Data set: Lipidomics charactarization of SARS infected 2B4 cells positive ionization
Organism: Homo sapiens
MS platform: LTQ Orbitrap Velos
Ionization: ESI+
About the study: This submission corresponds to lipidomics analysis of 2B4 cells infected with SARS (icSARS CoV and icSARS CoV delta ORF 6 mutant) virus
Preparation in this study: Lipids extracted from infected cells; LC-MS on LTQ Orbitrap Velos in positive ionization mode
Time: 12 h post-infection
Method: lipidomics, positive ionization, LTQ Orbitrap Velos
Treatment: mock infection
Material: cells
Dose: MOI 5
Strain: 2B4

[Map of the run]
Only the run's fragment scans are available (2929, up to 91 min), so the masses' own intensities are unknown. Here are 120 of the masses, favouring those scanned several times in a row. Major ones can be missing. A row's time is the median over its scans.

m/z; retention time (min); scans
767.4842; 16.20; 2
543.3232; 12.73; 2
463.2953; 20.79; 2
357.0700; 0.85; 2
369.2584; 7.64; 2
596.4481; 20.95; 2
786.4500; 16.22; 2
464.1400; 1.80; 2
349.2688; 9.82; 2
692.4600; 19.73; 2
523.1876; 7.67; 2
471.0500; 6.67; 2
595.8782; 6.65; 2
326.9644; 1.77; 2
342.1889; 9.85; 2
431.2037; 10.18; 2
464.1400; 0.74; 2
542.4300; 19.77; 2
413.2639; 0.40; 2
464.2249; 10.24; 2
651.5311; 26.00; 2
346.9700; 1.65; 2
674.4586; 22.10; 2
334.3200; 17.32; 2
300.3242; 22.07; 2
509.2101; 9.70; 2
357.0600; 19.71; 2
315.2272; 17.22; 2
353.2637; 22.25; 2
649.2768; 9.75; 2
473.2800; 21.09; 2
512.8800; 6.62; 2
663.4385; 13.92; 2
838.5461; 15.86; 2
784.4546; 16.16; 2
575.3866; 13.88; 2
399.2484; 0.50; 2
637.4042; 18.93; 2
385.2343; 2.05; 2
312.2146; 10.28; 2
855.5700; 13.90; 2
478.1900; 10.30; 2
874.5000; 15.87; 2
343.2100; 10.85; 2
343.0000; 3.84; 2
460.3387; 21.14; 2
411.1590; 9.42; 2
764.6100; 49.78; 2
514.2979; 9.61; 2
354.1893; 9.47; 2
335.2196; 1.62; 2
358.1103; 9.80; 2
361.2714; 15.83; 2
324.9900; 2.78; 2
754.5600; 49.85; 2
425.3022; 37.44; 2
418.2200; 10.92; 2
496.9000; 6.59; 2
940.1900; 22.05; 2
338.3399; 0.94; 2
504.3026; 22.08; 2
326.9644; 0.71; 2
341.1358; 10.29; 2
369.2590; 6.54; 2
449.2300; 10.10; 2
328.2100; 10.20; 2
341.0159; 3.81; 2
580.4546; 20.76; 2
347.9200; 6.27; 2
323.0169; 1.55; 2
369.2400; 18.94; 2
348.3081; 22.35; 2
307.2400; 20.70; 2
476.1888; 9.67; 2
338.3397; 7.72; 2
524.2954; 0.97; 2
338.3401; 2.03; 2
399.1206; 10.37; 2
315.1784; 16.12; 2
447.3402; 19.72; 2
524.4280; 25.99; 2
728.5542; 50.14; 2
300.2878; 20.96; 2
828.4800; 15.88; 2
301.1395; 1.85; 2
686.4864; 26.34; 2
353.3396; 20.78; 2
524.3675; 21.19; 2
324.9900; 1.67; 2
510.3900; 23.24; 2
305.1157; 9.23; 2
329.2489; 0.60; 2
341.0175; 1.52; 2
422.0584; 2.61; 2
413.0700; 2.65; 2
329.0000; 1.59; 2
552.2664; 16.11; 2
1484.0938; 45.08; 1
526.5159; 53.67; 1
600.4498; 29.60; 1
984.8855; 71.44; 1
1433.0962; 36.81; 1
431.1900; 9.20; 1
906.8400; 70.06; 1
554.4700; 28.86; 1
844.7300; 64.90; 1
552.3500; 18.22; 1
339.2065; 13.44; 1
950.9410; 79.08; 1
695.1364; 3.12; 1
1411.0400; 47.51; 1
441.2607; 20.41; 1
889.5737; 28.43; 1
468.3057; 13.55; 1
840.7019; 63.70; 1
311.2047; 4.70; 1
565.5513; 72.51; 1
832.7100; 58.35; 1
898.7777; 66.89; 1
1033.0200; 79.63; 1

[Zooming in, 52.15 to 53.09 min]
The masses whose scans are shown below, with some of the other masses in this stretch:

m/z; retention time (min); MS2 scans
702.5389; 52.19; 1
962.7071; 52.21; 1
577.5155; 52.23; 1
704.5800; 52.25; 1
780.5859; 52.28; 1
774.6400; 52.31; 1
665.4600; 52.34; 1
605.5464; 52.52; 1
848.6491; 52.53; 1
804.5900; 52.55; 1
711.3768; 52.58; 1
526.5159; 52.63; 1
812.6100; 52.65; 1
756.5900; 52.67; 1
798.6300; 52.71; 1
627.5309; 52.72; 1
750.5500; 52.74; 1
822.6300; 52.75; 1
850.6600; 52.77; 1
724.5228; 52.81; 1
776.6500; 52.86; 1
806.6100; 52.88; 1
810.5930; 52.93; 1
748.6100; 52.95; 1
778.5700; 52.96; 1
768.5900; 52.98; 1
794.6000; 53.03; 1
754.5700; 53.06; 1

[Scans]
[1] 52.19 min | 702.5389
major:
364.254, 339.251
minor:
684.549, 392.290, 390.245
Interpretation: Tentative composition C39H77NO7P+. Estimated probability 0.69.
Peak formulas, by exact mass: 392.290 C20H43NO4P+ | 339.251 C20H35O4+

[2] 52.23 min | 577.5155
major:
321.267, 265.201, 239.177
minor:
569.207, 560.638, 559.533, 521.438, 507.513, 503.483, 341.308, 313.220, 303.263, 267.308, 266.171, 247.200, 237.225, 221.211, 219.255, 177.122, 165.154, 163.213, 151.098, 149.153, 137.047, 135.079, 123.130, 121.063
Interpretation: Composition C37H69O4+; not identified further. A better scan would help confirm this.

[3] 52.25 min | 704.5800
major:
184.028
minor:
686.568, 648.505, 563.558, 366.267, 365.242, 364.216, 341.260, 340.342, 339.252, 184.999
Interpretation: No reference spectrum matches. No formula scored well. Mass differences fit H2O to 686.568, C2H8NO4P to 563.558.

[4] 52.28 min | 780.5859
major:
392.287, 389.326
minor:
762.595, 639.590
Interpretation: Tentative composition C45H83NO7P+. Estimated probability 0.69. Likely class: Glycerophospholipids.
Peak formulas, by exact mass: 392.287 C20H43NO4P+

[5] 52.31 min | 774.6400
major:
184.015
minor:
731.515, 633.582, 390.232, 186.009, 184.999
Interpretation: A weak lead: PC O-36:1, C44H88NO7P, [M+H]+. Estimated probability 0.65.
Peak formulas, by exact mass: 633.582 C41H77O4+ | 184.999 C7H6O4P+ | 184.015 C7H7NO3P+

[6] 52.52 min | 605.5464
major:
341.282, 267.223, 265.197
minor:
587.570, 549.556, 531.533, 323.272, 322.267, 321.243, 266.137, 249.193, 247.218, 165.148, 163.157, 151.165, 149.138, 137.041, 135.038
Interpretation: Composition C39H73O4+; not identified further. A better scan would help confirm this. Estimated probability 0.94.
Peak formulas, by exact mass: 549.556 C37H73O2+ | 323.272 C24H35+ | 321.243 C20H33O3+ | 265.197 C20H25+

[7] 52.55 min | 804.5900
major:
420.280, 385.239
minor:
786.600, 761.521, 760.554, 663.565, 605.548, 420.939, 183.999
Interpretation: Composition C47H83NO7P+; not identified further. Estimated probability 0.92. Likely class: Glycerophospholipids. A better scan would help confirm this.
Peak formulas, by exact mass: 760.554 C45H79NO6P+ | 605.548 C39H73O4+ | 183.999 C3H7NO6P+

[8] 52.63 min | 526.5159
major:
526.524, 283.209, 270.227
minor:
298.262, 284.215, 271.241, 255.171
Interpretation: Tentative composition C33H68NO3+. A better scan would help confirm this.

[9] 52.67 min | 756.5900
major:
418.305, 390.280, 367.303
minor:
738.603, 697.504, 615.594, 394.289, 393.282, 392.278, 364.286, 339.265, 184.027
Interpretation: Tentative composition C43H83NO7P+. A better scan would help confirm this.

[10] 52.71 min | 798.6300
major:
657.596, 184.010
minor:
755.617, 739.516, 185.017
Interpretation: Tentative composition C46H89NO7P+. Some main peaks are unassigned, so the spectrum may be mixed.

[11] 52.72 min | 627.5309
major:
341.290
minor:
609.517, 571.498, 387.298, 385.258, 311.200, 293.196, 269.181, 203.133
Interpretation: Tentative composition C41H71O4+. A better scan would help confirm this. Some main peaks are unassigned, so the spectrum may be mixed.

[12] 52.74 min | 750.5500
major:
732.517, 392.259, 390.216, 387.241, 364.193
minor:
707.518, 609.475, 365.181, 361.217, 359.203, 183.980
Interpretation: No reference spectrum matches. Ranked ion formulas (unconfirmed): C43H76NO9+ 0.26.

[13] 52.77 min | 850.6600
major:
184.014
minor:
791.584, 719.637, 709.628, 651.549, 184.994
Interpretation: A weak lead: PC 42:3, C50H94NO8P, [M+H-H2O]+. A better scan would help confirm this. Estimated probability 0.67.
Peak formulas, by exact mass: 791.584 C47H84O7P+ | 184.014 C7H7NO3P+

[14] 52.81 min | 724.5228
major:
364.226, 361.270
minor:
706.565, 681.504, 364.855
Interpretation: Composition C41H75NO7P+; not identified further. Estimated probability 0.91. Likely class: Glycerophospholipids. A better scan would help confirm this.
Peak formulas, by exact mass: 361.270 C23H37O3+

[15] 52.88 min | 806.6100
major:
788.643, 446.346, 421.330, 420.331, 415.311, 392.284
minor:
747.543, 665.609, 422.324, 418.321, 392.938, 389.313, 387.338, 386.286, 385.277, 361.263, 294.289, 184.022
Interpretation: Tentative composition C47H85NO7P+. A better scan would help confirm this. Estimated probability 0.70.
Peak formulas, by exact mass: 422.324 C25H44NO4+ | 421.330 C26H45O4+

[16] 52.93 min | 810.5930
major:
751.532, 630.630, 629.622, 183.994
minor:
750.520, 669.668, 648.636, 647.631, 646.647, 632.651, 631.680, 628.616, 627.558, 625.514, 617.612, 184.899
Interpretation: A weak lead: PC 38:4, C46H84NO8P, [M+H]+. A better scan would help confirm this. Estimated probability 0.67.
Peak formulas, by exact mass: 751.532 C43H76O8P+ | 647.631 C43H83O3+ | 646.647 C43H84NO2+ | 629.622 C43H81O2+

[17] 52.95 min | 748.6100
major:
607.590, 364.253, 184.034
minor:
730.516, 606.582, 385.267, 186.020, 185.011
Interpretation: A weak lead: PE O-37:0, C42H86NO7P, [M+H]+. A better scan would help confirm this. Estimated probability 0.53.
Peak formulas, by exact mass: 184.034 C4H11NO5P+

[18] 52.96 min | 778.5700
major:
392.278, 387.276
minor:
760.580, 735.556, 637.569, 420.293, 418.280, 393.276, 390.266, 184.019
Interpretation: Tentative composition C45H81NO7P+. Estimated probability 0.87. Likely class: Glycerophospholipids. A better scan would help confirm this.
Peak formulas, by exact mass: 392.278 C23H38NO4+

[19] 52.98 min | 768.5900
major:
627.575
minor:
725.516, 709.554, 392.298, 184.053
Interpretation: Tentative composition C44H83NO7P+.

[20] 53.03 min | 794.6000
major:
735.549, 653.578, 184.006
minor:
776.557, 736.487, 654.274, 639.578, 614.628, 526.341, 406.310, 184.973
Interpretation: Tentative composition C46H85NO7P+.
Peak formulas, by exact mass: 639.578 C40H80O3P+

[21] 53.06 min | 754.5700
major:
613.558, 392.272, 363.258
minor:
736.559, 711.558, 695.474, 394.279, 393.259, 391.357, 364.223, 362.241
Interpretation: Best formula C43H80NO7P as [M+H]+; not identified further.
Peak formulas, by exact mass: 736.559 C43H79NO6P+ | 711.558 C42H80O6P+ | 613.558 C41H73O3+ | 362.241 C18H37NO4P+

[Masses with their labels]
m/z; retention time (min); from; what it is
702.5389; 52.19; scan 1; tentatively C39H77NO7P+
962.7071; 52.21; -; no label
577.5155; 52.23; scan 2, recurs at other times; probably C37H69O4+ (perhaps background, or a peak's tail)
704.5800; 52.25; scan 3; no label
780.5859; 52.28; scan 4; tentatively C45H83NO7P+
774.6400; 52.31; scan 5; tentatively PC O-36:1, C44H88NO7P [M+H]+
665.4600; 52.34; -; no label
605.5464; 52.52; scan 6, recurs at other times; probably C39H73O4+ (perhaps background, or a peak's tail)
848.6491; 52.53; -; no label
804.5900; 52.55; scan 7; probably C47H83NO7P+
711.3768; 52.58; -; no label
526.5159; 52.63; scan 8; tentatively C33H68NO3+
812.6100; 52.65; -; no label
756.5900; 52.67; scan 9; tentatively C43H83NO7P+
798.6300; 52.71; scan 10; tentatively C46H89NO7P+ (the spectrum may be mixed)
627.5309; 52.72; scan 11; tentatively C41H71O4+ (the spectrum may be mixed)
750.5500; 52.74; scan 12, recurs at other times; no label (perhaps background, or a peak's tail)
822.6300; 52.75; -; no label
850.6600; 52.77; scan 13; tentatively PC 42:3, C50H94NO8P [M+H-H2O]+
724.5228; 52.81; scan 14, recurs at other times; probably C41H75NO7P+ (perhaps background, or a peak's tail)
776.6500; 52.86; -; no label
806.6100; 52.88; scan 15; tentatively C47H85NO7P+
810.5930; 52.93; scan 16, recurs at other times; tentatively PC 38:4, C46H84NO8P [M+H]+ (perhaps background, or a peak's tail)
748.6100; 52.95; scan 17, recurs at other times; tentatively PE O-37:0, C42H86NO7P [M+H]+ (perhaps background, or a peak's tail)
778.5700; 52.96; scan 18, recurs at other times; tentatively C45H81NO7P+ (perhaps background, or a peak's tail)
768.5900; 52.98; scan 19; tentatively C44H83NO7P+
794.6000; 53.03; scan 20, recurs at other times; tentatively C46H85NO7P+ (perhaps background, or a peak's tail)
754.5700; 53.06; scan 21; probably C43H80NO7P [M+H]+